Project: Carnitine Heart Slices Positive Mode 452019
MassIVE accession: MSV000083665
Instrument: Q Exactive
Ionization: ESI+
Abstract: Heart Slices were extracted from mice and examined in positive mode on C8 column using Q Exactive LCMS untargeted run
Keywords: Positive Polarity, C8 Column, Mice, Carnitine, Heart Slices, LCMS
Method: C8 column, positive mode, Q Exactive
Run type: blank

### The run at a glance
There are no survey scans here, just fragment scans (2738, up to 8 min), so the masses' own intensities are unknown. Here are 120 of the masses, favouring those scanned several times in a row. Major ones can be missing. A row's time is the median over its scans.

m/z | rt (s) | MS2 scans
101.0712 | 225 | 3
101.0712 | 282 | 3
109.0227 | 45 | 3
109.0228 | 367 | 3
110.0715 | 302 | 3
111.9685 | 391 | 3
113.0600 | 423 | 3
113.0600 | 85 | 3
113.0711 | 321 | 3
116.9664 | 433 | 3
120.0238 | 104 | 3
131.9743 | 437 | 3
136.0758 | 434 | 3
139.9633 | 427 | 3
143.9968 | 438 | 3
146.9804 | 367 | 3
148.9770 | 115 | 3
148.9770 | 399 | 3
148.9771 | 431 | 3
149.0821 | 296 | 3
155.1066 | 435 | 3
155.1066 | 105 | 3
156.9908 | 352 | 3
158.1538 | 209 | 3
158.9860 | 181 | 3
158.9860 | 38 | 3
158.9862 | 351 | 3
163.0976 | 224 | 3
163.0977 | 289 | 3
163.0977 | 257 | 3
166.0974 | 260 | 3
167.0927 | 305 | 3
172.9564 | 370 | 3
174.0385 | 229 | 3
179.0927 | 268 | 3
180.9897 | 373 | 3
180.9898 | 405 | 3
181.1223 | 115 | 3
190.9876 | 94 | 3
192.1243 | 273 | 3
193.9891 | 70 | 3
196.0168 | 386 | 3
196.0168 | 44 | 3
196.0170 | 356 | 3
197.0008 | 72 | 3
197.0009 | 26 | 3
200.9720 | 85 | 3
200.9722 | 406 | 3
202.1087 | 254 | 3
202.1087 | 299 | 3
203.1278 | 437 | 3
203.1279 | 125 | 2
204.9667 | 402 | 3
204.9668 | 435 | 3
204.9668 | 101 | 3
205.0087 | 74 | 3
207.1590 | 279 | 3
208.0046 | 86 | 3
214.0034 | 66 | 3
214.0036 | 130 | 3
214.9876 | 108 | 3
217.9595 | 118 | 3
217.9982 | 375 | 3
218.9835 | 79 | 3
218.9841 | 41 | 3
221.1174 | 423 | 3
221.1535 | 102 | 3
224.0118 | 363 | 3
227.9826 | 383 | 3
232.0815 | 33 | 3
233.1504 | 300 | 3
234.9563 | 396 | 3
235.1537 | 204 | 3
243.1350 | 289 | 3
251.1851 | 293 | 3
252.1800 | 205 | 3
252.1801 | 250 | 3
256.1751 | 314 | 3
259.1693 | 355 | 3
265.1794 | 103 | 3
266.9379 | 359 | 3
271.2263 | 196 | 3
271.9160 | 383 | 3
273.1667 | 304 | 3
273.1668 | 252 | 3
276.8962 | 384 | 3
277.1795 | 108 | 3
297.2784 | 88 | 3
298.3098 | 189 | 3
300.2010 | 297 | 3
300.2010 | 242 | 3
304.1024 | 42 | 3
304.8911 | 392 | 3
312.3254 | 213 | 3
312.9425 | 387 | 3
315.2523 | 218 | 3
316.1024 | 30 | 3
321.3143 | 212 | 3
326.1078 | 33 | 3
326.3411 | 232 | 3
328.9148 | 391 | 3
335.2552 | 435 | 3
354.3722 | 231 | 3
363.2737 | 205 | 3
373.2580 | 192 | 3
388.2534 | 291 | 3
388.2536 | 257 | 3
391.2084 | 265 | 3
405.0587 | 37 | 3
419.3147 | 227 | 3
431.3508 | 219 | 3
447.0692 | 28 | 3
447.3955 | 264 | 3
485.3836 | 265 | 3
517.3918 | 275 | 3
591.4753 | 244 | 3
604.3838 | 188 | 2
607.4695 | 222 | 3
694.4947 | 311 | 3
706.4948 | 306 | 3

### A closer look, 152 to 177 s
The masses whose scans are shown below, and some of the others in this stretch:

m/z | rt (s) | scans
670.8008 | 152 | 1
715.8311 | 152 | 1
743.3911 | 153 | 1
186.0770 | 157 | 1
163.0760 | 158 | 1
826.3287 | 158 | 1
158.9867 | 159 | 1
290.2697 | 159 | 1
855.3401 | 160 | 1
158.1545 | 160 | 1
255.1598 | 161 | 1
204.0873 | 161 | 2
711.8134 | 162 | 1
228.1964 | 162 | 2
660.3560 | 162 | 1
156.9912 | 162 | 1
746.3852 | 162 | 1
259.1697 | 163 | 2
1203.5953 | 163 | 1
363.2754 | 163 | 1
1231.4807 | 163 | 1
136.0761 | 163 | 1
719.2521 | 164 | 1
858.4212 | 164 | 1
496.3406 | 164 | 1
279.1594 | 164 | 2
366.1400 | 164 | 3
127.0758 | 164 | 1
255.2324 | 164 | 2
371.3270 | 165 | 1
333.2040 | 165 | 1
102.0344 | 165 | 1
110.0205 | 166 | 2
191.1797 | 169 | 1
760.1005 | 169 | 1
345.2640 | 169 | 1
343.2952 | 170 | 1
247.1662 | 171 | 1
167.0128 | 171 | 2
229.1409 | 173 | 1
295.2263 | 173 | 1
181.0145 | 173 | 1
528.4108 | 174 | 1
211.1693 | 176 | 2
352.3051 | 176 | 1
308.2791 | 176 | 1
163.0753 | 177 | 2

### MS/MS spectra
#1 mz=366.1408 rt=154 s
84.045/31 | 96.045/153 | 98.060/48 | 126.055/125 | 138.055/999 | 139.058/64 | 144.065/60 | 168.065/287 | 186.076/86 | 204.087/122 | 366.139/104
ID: Gal.beta.1-4GlcNAc, CC(=O)NC1C(O)OC(CO)C(OC2OC(CO)C(O)C(O)C2O)C1O or a close isomer (C14H25NO11, [M+H-H2O]+). Estimated probability 0.95. Class: Organooxygen compounds.
Peak assignments:
  m/z 96.045 C5H6NO+
  m/z 98.060 C5H8NO+
  m/z 126.055 C6H8NO2+
  m/z 138.055 C7H8NO2+
  m/z 144.065 C6H10NO3+
  m/z 168.065 C8H10NO3+ (C6H14O7 lost)
  m/z 186.076 C8H12NO4+ (C6H12O6 lost)
  m/z 204.087 C8H14NO5+ (C6H10O5 lost)
  m/z 366.139 C14H24NO10+ (precursor)
Possible structures for C14H25NO11 [M+H-H2O]+ (probability):
  Gal.beta.1-4GlcNAc, CC(=O)NC1C(O)OC(CO)C(OC2OC(CO)C(O)C(O)C2O)C1O, p=33%
  Glycan Lacto-N-biose, CC(=O)NC1C(O)OC(CO)C(O)C1OC1OC(CO)C(O)C(O)C1O, p=6%
  none of these, p=61%

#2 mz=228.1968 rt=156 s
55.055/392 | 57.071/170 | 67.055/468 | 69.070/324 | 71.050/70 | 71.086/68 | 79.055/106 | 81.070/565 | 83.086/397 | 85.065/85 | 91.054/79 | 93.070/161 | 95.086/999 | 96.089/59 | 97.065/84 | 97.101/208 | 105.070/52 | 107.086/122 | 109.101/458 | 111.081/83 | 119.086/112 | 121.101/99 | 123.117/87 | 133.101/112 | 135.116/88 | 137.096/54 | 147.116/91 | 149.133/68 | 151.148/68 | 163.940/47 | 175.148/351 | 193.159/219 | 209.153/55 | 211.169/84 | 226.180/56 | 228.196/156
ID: The ion is C13H26NO2+. Estimated probability 1.00.
Peak assignments:
  m/z 55.055 C4H7+ (C9H19NO2 lost)
  m/z 57.071 C4H9+ (C9H17NO2 lost)
  m/z 67.055 C5H7+ (C8H19NO2 lost)
  m/z 69.070 C5H9+ (C8H17NO2 lost)
  m/z 71.050 C4H7O+ (C9H19NO lost)
  m/z 71.086 C5H11+ (C8H15NO2 lost)
  m/z 79.055 C6H7+
  m/z 81.070 C6H9+ (C7H17NO2 lost)
  m/z 83.086 C6H11+ (C7H15NO2 lost)
  m/z 85.065 C5H9O+ (C8H17NO lost)
  m/z 91.054 C7H7+
  m/z 93.070 C7H9+
  m/z 95.086 C7H11+ (C6H15NO2 lost)
  m/z 97.065 C6H9O+ (C7H17NO lost)
  m/z 97.101 C7H13+ (C6H13NO2 lost)
  m/z 105.070 C8H9+
  m/z 107.086 C8H11+
  m/z 109.101 C8H13+ (C5H13NO2 lost)
  m/z 111.081 C7H11O+ (C6H15NO lost)
  m/z 119.086 C9H11+
  m/z 121.101 C9H13+
  m/z 123.117 C9H15+ (C4H11NO2 lost)
  m/z 133.101 C10H13+
  m/z 135.116 C10H15+
  m/z 147.116 C11H15+
  m/z 149.133 C11H17+
  m/z 151.148 C11H19+ (C2H7NO2 lost)
  m/z 175.148 C13H19+ (2 H2O + NH3 lost)
  m/z 193.159 C13H21O+ (H2O + NH3 lost)
  m/z 211.169 C13H23O2+ (NH3 lost)
  m/z 228.196 C13H26NO2+ (precursor)

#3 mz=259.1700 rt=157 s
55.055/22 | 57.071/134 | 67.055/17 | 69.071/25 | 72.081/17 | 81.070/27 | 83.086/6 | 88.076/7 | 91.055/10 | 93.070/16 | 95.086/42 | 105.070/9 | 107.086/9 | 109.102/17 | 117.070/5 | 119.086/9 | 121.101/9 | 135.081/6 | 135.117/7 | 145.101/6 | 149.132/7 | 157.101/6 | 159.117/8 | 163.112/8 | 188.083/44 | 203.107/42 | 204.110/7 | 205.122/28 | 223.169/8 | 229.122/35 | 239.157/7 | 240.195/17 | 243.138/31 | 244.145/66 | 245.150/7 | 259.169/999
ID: The ion is C17H23O2+. Estimated probability 1.00.
Peak assignments:
  m/z 55.055 C4H7+
  m/z 57.071 C4H9+
  m/z 67.055 C5H7+ (C12H16O2 lost)
  m/z 69.071 C5H9+ (C12H14O2 lost)
  m/z 81.070 C6H9+ (C11H14O2 lost)
  m/z 83.086 C6H11+ (C11H12O2 lost)
  m/z 91.055 C7H7+ (C10H16O2 lost)
  m/z 93.070 C7H9+ (C10H14O2 lost)
  m/z 95.086 C7H11+ (C10H12O2 lost)
  m/z 105.070 C8H9+ (C9H14O2 lost)
  m/z 107.086 C8H11+ (C9H12O2 lost)
  m/z 109.102 C8H13+ (C9H10O2 lost)
  m/z 117.070 C9H9+ (C8H14O2 lost)
  m/z 119.086 C9H11+ (C8H12O2 lost)
  m/z 121.101 C9H13+ (C8H10O2 lost)
  m/z 135.081 C9H11O+ (C8H12O lost)
  m/z 135.117 C10H15+ (C7H8O2 lost)
  m/z 145.101 C11H13+ (C6H10O2 lost)
  m/z 149.132 C11H17+ (C6H6O2 lost)
  m/z 157.101 C12H13+ (C5H10O2 lost)
  m/z 159.117 C12H15+ (C5H8O2 lost)
  m/z 163.112 C11H15O+ (C6H8O lost)
  m/z 188.083 C12H12O2+•
  m/z 203.107 C13H15O2+ (C4H8 lost)
  m/z 205.122 C13H17O2+ (C4H6 lost)
  m/z 229.122 C15H17O2+ (C2H6 lost)
  m/z 243.138 C16H19O2+ (CH4 lost)
  m/z 259.169 C17H23O2+ (precursor)

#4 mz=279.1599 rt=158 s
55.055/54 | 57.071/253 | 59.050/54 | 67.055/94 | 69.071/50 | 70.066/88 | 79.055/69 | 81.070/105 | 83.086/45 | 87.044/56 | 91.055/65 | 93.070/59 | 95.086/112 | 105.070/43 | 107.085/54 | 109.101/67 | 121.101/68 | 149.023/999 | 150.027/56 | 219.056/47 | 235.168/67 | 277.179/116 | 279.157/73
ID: Best ion formula, uncertain: C16H23O4+. A better scan would help confirm this. Estimated probability 0.60.
Peak assignments:
  m/z 55.055 C4H7+
  m/z 57.071 C4H9+
  m/z 59.050 C3H7O+
  m/z 67.055 C5H7+
  m/z 69.071 C5H9+
  m/z 79.055 C6H7+
  m/z 81.070 C6H9+ (C10H14O4 lost)
  m/z 83.086 C6H11+ (C10H12O4 lost)
  m/z 87.044 C4H7O2+ (C12H16O2 lost)
  m/z 91.055 C7H7+ (C9H16O4 lost)
  m/z 93.070 C7H9+ (C9H14O4 lost)
  m/z 95.086 C7H11+ (C9H12O4 lost)
  m/z 105.070 C8H9+ (C8H14O4 lost)
  m/z 107.085 C8H11+ (C8H12O4 lost)
  m/z 109.101 C8H13+ (C8H10O4 lost)
  m/z 121.101 C9H13+ (C7H10O4 lost)
  m/z 149.023 C8H5O3+ (C8H18O lost)
  m/z 279.157 C16H23O4+ (precursor)

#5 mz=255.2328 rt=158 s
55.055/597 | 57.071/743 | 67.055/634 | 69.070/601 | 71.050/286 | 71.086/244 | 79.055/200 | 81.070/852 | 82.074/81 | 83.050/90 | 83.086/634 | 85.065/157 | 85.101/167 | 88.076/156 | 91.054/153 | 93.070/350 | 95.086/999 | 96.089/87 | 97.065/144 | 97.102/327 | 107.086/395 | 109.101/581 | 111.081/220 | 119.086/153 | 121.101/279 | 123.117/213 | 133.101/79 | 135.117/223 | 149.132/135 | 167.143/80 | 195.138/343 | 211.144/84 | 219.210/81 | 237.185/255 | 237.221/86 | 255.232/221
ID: The ion is C16H31O2+. Estimated probability 1.00. Class: Fatty Acyls.
Peak assignments:
  m/z 55.055 C4H7+
  m/z 57.071 C4H9+ (C12H22O2 lost)
  m/z 67.055 C5H7+ (C11H24O2 lost)
  m/z 69.070 C5H9+ (C11H22O2 lost)
  m/z 71.050 C4H7O+ (C12H24O lost)
  m/z 71.086 C5H11+ (C11H20O2 lost)
  m/z 79.055 C6H7+
  m/z 81.070 C6H9+ (C10H22O2 lost)
  m/z 83.050 C5H7O+ (C11H24O lost)
  m/z 83.086 C6H11+ (C10H20O2 lost)
  m/z 85.065 C5H9O+ (C11H22O lost)
  m/z 85.101 C6H13+ (C10H18O2 lost)
  m/z 91.054 C7H7+
  m/z 93.070 C7H9+
  m/z 95.086 C7H11+ (C9H20O2 lost)
  m/z 97.065 C6H9O+ (C10H22O lost)
  m/z 97.102 C7H13+ (C9H18O2 lost)
  m/z 107.086 C8H11+
  m/z 109.101 C8H13+ (C8H18O2 lost)
  m/z 111.081 C7H11O+ (C9H20O lost)
  m/z 119.086 C9H11+
  m/z 121.101 C9H13+
  m/z 123.117 C9H15+ (C7H16O2 lost)
  m/z 133.101 C10H13+
  m/z 135.117 C10H15+
  m/z 167.143 C11H19O+ (C5H12O lost)
  m/z 237.221 C16H29O+ (H2O lost)
  m/z 255.232 C16H31O2+ (precursor)

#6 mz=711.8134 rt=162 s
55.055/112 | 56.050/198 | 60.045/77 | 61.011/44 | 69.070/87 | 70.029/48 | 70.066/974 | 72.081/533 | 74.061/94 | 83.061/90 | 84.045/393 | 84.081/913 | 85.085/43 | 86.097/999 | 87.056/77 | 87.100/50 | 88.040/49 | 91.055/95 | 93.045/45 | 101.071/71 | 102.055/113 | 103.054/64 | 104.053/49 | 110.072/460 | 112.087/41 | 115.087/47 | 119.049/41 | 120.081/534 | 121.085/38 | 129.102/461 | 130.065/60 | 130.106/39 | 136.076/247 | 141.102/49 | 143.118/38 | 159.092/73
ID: Small ions: 159.092 C10H11N2+, 136.076 C8H10NO+, 130.065 C9H8N+, 129.102 C6H13N2O+, 120.081 C8H10N+, 110.072 C5H8N3+, 103.054 C8H7+, 102.055 C4H8NO2+, 101.071 C4H9N2O+, 91.055 C7H7+, 87.056 C3H7N2O+, 86.097 C5H12N+, 84.081 C5H10N+, 84.045 C4H6NO+, 83.061 C4H7N2+, 74.061 C3H8NO+, 72.081 C4H10N+, 70.066 C4H8N+, 69.070 C5H9+, 60.045 C2H6NO+.

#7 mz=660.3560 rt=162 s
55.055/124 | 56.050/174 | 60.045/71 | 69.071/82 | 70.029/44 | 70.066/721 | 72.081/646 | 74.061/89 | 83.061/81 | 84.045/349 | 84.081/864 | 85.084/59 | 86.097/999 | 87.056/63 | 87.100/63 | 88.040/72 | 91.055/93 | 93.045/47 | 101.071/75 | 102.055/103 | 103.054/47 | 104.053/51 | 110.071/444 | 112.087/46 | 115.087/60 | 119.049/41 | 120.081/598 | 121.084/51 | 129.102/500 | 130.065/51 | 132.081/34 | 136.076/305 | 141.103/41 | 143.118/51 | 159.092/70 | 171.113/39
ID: Best ion formula, uncertain: C28H50N7O11+. The call may need more than this one scan. Estimated probability 0.58.
Peak assignments:
  m/z 55.055 C4H7+
  m/z 56.050 C3H6N+
  m/z 60.045 C2H6NO+
  m/z 69.071 C5H9+
  m/z 70.029 C3H4NO+
  m/z 70.066 C4H8N+
  m/z 72.081 C4H10N+
  m/z 74.061 C3H8NO+
  m/z 83.061 C4H7N2+
  m/z 84.045 C4H6NO+
  m/z 84.081 C5H10N+
  m/z 86.097 C5H12N+
  m/z 87.056 C3H7N2O+
  m/z 88.040 C3H6NO2+
  m/z 91.055 C7H7+
  m/z 93.045 C5H5N2+
  m/z 101.071 C4H9N2O+
  m/z 102.055 C4H8NO2+
  m/z 103.054 C8H7+
  m/z 110.071 C5H8N3+
  m/z 112.087 C5H10N3+
  m/z 115.087 C5H11N2O+
  m/z 119.049 C8H7O+
  m/z 120.081 C8H10N+
  m/z 129.102 C6H13N2O+
  m/z 130.065 C9H8N+
  m/z 136.076 C8H10NO+
  m/z 141.103 C7H13N2O+
  m/z 143.118 C7H15N2O+
  m/z 159.092 C10H11N2+

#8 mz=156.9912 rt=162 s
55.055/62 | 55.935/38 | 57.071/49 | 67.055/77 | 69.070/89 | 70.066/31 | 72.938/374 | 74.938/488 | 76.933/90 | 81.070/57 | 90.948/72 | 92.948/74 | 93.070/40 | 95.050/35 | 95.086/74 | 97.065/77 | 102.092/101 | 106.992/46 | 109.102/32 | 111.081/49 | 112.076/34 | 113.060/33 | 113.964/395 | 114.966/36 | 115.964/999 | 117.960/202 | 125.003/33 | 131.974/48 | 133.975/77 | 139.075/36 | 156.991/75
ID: Likely inorganic or metal-containing ion. A better scan would help confirm this. Estimated probability 0.69.

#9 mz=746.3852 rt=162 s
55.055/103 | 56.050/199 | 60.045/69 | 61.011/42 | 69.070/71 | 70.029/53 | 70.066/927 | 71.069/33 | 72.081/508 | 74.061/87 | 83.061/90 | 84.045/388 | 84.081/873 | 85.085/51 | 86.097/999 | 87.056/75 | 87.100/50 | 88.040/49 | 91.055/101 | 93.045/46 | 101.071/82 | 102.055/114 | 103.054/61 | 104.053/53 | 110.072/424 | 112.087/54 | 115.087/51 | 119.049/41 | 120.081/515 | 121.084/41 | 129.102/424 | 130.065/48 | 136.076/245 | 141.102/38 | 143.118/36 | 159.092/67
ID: Small ions: 159.092 C10H11N2+, 136.076 C8H10NO+, 129.102 C6H13N2O+, 120.081 C8H10N+, 115.087 C5H11N2O+, 112.087 C5H10N3+, 110.072 C5H8N3+, 103.054 C8H7+, 102.055 C4H8NO2+, 101.071 C4H9N2O+, 91.055 C7H7+, 87.056 C3H7N2O+, 86.097 C5H12N+, 84.081 C5H10N+, 84.045 C4H6NO+, 83.061 C4H7N2+, 74.061 C3H8NO+, 72.081 C4H10N+, 70.066 C4H8N+, 70.029 C3H4NO+, 69.070 C5H9+, 60.045 C2H6NO+, 56.050 C3H6N+. Formula candidates: C38H56N3O12+, score 0.11.

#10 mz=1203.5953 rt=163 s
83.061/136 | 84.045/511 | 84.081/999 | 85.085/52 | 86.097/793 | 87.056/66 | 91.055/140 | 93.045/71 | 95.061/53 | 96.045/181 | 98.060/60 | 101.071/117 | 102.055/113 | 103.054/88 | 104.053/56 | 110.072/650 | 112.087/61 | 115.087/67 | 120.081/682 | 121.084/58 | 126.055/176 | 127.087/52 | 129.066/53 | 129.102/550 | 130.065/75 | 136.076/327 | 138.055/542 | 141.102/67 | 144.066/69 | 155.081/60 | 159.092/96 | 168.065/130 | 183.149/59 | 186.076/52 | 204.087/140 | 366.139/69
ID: Small ions: 168.065 C8H10NO3+, 159.092 C10H11N2+, 155.081 C7H11N2O2+, 144.066 C6H10NO3+, 141.102 C7H13N2O+, 138.055 C7H8NO2+, 136.076 C8H10NO+, 130.065 C9H8N+, 129.102 C6H13N2O+, 129.066 C5H9N2O2+, 127.087 C6H11N2O+, 126.055 C6H8NO2+, 120.081 C8H10N+, 115.087 C5H11N2O+, 112.087 C5H10N3+, 110.072 C5H8N3+, 103.054 C8H7+, 102.055 C4H8NO2+, 101.071 C4H9N2O+, 98.060 C5H8NO+, 96.045 C5H6NO+, 95.061 C5H7N2+, 93.045 C5H5N2+, 91.055 C7H7+, 87.056 C3H7N2O+, 86.097 C5H12N+, 84.081 C5H10N+, 84.045 C4H6NO+, 83.061 C4H7N2+.

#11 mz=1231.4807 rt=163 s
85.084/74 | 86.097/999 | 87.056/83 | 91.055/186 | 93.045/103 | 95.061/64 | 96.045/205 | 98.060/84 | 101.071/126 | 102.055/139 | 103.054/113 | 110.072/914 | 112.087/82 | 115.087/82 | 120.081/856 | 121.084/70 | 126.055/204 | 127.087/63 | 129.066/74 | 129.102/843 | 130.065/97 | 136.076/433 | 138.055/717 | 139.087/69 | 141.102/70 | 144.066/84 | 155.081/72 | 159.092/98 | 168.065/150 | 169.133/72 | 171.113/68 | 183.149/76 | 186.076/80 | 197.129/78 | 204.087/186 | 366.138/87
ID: Small ions: 159.092 C10H11N2+, 155.081 C7H11N2O2+, 144.066 C6H10NO3+, 141.102 C7H13N2O+, 139.087 C7H11N2O+, 138.055 C7H8NO2+, 136.076 C8H10NO+, 130.065 C9H8N+, 129.102 C6H13N2O+, 129.066 C5H9N2O2+, 127.087 C6H11N2O+, 126.055 C6H8NO2+, 120.081 C8H10N+, 115.087 C5H11N2O+, 112.087 C5H10N3+, 110.072 C5H8N3+, 103.054 C8H7+, 102.055 C4H8NO2+, 101.071 C4H9N2O+, 98.060 C5H8NO+, 96.045 C5H6NO+, 95.061 C5H7N2+, 93.045 C5H5N2+, 91.055 C7H7+, 87.056 C3H7N2O+, 86.097 C5H12N+.

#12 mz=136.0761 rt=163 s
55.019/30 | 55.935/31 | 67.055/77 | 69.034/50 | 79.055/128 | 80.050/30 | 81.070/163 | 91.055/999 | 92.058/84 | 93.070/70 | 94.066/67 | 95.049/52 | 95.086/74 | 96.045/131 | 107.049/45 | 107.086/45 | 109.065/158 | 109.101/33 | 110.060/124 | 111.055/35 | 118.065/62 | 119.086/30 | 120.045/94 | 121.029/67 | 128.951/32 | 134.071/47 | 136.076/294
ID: The ion is C8H10NO+. Estimated probability 1.00.
Peak assignments:
  m/z 67.055 C5H7+ (C3H3NO lost)
  m/z 69.034 C4H5O+ (C4H5N lost)
  m/z 79.055 C6H7+ (C2H3NO lost)
  m/z 81.070 C6H9+ (C2HNO lost)
  m/z 91.055 C7H7+ (CH3NO lost)
  m/z 93.070 C7H9+ (HNCO lost)
  m/z 94.066 C6H8N+ (C2H2O lost)
  m/z 95.049 C6H7O+ (C2H3N lost)
  m/z 96.045 C5H6NO+ (C3H4 lost)
  m/z 107.049 C7H7O+ (CH3N lost)
  m/z 109.065 C7H9O+ (HCN lost)
  m/z 110.060 C6H8NO+ (C2H2 lost)
  m/z 118.065 C8H8N+ (H2O lost)
  m/z 120.045 C7H6NO+ (CH4 lost)
  m/z 136.076 C8H10NO+ (precursor)

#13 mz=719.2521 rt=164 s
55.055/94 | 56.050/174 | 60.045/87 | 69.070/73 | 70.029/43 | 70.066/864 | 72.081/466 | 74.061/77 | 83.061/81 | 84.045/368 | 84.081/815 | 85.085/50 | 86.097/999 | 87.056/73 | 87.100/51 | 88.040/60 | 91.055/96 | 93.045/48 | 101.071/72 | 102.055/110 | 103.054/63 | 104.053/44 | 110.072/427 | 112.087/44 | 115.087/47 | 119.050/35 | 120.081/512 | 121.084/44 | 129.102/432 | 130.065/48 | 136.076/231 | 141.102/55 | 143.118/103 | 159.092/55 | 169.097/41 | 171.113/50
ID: Small ions: 159.092 C10H11N2+, 143.118 C7H15N2O+, 141.102 C7H13N2O+, 136.076 C8H10NO+, 129.102 C6H13N2O+, 120.081 C8H10N+, 110.072 C5H8N3+, 103.054 C8H7+, 102.055 C4H8NO2+, 101.071 C4H9N2O+, 91.055 C7H7+, 88.040 C3H6NO2+, 87.056 C3H7N2O+, 86.097 C5H12N+, 84.081 C5H10N+, 84.045 C4H6NO+, 83.061 C4H7N2+, 74.061 C3H8NO+, 72.081 C4H10N+, 70.066 C4H8N+, 69.070 C5H9+, 60.045 C2H6NO+, 56.050 C3H6N+.

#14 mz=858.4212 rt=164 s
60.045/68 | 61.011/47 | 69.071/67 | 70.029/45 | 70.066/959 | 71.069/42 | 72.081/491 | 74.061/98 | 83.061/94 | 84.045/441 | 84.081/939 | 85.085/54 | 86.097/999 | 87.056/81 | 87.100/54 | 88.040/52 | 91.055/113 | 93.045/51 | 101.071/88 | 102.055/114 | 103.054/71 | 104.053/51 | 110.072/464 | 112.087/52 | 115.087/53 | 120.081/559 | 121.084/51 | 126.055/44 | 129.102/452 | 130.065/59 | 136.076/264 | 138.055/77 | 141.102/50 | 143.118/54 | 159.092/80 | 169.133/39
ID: Small ions: 159.092 C10H11N2+, 143.118 C7H15N2O+, 138.055 C7H8NO2+, 136.076 C8H10NO+, 130.065 C9H8N+, 129.102 C6H13N2O+, 120.081 C8H10N+, 115.087 C5H11N2O+, 112.087 C5H10N3+, 110.072 C5H8N3+, 103.054 C8H7+, 102.055 C4H8NO2+, 101.071 C4H9N2O+, 93.045 C5H5N2+, 91.055 C7H7+, 88.040 C3H6NO2+, 87.056 C3H7N2O+, 86.097 C5H12N+, 84.081 C5H10N+, 84.045 C4H6NO+, 83.061 C4H7N2+, 74.061 C3H8NO+, 72.081 C4H10N+, 70.066 C4H8N+, 69.071 C5H9+, 60.045 C2H6NO+.

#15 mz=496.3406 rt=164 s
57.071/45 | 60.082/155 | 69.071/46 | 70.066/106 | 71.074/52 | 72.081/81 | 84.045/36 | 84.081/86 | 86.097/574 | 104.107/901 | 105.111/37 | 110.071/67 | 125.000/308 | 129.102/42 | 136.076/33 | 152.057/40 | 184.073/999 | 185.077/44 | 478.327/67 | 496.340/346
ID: LPC 16:0, C24H50NO7P, [M+H]+; lysophosphatidylcholine by its class-specific fragments. Branching and the place of the chain on the backbone are not determined.
Peak assignments:
  m/z 57.071 C4H9+
  m/z 60.082 C3H10N+
  m/z 69.071 C5H9+
  m/z 70.066 C4H8N+
  m/z 72.081 C4H10N+
  m/z 84.081 C5H10N+
  m/z 86.097 C5H12N+
  m/z 104.107 C5H14NO+
  m/z 125.000 C2H6O4P+
  m/z 184.073 C5H15NO4P+
  m/z 496.340 C24H51NO7P+ (precursor)

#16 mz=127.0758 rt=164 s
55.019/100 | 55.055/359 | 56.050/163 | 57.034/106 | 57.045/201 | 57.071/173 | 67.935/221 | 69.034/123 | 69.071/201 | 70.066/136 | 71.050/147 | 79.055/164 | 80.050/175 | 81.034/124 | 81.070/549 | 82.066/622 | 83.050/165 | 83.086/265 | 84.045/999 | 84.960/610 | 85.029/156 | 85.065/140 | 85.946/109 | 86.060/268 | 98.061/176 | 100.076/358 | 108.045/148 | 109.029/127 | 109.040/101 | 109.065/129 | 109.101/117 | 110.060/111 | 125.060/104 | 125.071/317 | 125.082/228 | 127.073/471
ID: Neutral losses: C2H2O to 85.065, C3H6 to 85.029, CO2 to 83.086, CH2O2 to 81.070. Small ions: 125.060 C7H9O2+, 109.065 C7H9O+, 98.061 C5H8NO+, 86.060 C4H8NO+, 85.065 C5H9O+, 85.029 C4H5O2+, 84.045 C4H6NO+, 83.086 C6H11+, 83.050 C5H7O+, 82.066 C5H8N+, 81.070 C6H9+, 81.034 C5H5O+, 80.050 C5H6N+, 79.055 C6H7+, 71.050 C4H7O+, 70.066 C4H8N+, 69.071 C5H9+, 69.034 C4H5O+, 57.071 C4H9+, 57.045 C2H5N2+, 57.034 C3H5O+, 55.019 C3H3O+.

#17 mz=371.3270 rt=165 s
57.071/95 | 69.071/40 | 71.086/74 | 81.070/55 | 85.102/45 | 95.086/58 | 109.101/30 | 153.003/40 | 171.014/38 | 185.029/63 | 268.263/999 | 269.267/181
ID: Myristamidopropyl betaine, C21H43N2O3, [M]+, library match (level 2). SMILES CCCCCCCCCCCCCC(=O)NCCC[N+](C)(C)CC(=O)O Chain isomers are possible.
Peak assignments:
  m/z 57.071 C4H9+
  m/z 69.071 C5H9+
  m/z 71.086 C5H11+
  m/z 81.070 C6H9+
  m/z 85.102 C6H13+
  m/z 95.086 C7H11+
  m/z 109.101 C8H13+
  m/z 268.263 C17H34NO+ (C4H9NO2 lost)

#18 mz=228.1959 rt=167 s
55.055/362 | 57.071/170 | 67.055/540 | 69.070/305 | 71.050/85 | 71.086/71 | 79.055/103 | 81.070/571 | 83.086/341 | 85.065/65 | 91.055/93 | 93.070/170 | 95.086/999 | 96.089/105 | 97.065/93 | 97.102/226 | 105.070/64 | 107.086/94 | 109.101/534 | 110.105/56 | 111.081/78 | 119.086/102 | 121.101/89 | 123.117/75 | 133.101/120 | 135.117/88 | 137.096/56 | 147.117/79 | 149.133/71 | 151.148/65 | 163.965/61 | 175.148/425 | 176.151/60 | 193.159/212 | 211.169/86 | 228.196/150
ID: The ion is C13H26NO2+. Estimated probability 0.99.
Peak assignments:
  m/z 55.055 C4H7+ (C9H19NO2 lost)
  m/z 57.071 C4H9+ (C9H17NO2 lost)
  m/z 67.055 C5H7+ (C8H19NO2 lost)
  m/z 69.070 C5H9+ (C8H17NO2 lost)
  m/z 71.050 C4H7O+ (C9H19NO lost)
  m/z 71.086 C5H11+ (C8H15NO2 lost)
  m/z 79.055 C6H7+
  m/z 81.070 C6H9+ (C7H17NO2 lost)
  m/z 83.086 C6H11+ (C7H15NO2 lost)
  m/z 85.065 C5H9O+ (C8H17NO lost)
  m/z 91.055 C7H7+
  m/z 93.070 C7H9+
  m/z 95.086 C7H11+ (C6H15NO2 lost)
  m/z 97.065 C6H9O+ (C7H17NO lost)
  m/z 97.102 C7H13+ (C6H13NO2 lost)
  m/z 105.070 C8H9+
  m/z 107.086 C8H11+
  m/z 109.101 C8H13+ (C5H13NO2 lost)
  m/z 111.081 C7H11O+ (C6H15NO lost)
  m/z 119.086 C9H11+
  m/z 121.101 C9H13+
  m/z 123.117 C9H15+ (C4H11NO2 lost)
  m/z 133.101 C10H13+
  m/z 135.117 C10H15+
  m/z 147.117 C11H15+
  m/z 149.133 C11H17+
  m/z 151.148 C11H19+ (C2H7NO2 lost)
  m/z 175.148 C13H19+ (2 H2O + NH3 lost)
  m/z 193.159 C13H21O+ (H2O + NH3 lost)
  m/z 211.169 C13H23O2+ (NH3 lost)
  m/z 228.196 C13H26NO2+ (precursor)

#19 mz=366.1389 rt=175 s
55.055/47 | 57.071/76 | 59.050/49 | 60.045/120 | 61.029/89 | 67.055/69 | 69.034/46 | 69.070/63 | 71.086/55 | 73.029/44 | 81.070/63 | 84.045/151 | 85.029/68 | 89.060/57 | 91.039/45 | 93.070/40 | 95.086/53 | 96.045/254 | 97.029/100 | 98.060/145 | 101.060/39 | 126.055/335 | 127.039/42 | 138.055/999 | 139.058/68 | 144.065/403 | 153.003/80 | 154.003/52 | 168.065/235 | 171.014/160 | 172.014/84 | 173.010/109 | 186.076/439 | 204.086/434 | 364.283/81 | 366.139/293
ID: The ion is C14H24NO10+. Estimated probability 1.00. Class: Organooxygen compounds.
Peak assignments:
  m/z 55.055 C4H7+
  m/z 57.071 C4H9+
  m/z 59.050 C3H7O+
  m/z 60.045 C2H6NO+
  m/z 61.029 C2H5O2+
  m/z 67.055 C5H7+
  m/z 69.034 C4H5O+
  m/z 69.070 C5H9+
  m/z 71.086 C5H11+
  m/z 73.029 C3H5O2+
  m/z 81.070 C6H9+
  m/z 84.045 C4H6NO+
  m/z 85.029 C4H5O2+
  m/z 89.060 C4H9O2+
  m/z 91.039 C3H7O3+
  m/z 93.070 C7H9+
  m/z 95.086 C7H11+
  m/z 96.045 C5H6NO+
  m/z 97.029 C5H5O2+
  m/z 98.060 C5H8NO+
  m/z 126.055 C6H8NO2+
  m/z 127.039 C6H7O3+
  m/z 138.055 C7H8NO2+
  m/z 144.065 C6H10NO3+
  m/z 168.065 C8H10NO3+ (C6H14O7 lost)
  m/z 186.076 C8H12NO4+ (C6H12O6 lost)
  m/z 204.086 C8H14NO5+ (C6H10O5 lost)
  m/z 366.139 C14H24NO10+ (precursor)

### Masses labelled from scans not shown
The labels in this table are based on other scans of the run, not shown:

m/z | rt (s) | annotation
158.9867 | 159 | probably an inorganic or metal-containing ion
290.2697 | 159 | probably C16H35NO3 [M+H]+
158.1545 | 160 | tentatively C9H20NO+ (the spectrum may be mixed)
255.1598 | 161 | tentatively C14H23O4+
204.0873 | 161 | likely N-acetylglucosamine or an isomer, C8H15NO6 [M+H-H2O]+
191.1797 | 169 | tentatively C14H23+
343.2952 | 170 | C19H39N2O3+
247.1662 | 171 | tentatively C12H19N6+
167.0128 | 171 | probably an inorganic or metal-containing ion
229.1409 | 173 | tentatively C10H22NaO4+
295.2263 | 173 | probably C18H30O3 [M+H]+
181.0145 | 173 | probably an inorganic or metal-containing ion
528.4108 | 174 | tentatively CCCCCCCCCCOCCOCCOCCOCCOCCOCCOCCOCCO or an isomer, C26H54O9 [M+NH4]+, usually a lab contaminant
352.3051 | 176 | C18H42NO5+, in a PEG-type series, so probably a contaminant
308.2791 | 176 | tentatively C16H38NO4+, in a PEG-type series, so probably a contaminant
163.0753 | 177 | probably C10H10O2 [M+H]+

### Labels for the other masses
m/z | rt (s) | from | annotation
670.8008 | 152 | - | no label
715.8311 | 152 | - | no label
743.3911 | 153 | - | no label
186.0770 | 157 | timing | probably [M+H-2H2O]+ of the molecule that gives 204.0873 (likely N-acetylglucosamine or an isomer)
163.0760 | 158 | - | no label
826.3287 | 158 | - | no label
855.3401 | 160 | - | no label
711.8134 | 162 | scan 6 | no label
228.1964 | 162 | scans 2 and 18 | C13H26NO2+
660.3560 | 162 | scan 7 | tentatively C28H50N7O11+
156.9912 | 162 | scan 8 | probably an inorganic or metal-containing ion
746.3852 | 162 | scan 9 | no label
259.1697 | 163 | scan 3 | C17H23O2+
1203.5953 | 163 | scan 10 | no label
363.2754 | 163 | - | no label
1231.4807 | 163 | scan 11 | no label
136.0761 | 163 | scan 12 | C8H10NO+
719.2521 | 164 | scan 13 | no label
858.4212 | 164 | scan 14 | no label
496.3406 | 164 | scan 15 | LPC 16:0, C24H50NO7P [M+H]+
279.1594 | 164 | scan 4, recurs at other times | tentatively C16H23O4+ (perhaps background, or a peak's tail)
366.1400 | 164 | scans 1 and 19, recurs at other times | Gal.beta.1-4GlcNAc or an isomer, C14H25NO11 [M+H-H2O]+ (perhaps background, or a peak's tail)
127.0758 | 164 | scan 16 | no label
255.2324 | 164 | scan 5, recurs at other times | C16H31O2+ (perhaps background, or a peak's tail)
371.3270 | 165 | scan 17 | putatively Myristamidopropyl betaine or an isomer, C21H43N2O3 [M]+, usually a lab contaminant
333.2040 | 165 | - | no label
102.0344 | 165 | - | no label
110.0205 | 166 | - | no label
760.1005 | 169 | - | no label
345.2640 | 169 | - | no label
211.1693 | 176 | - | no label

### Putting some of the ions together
- At 161 s, 2 masses probably come from one molecule, likely N-acetylglucosamine or an isomer (C8H15NO6): 204.0873 [M+H-H2O]+ and 186.0770 [M+H-2H2O]+.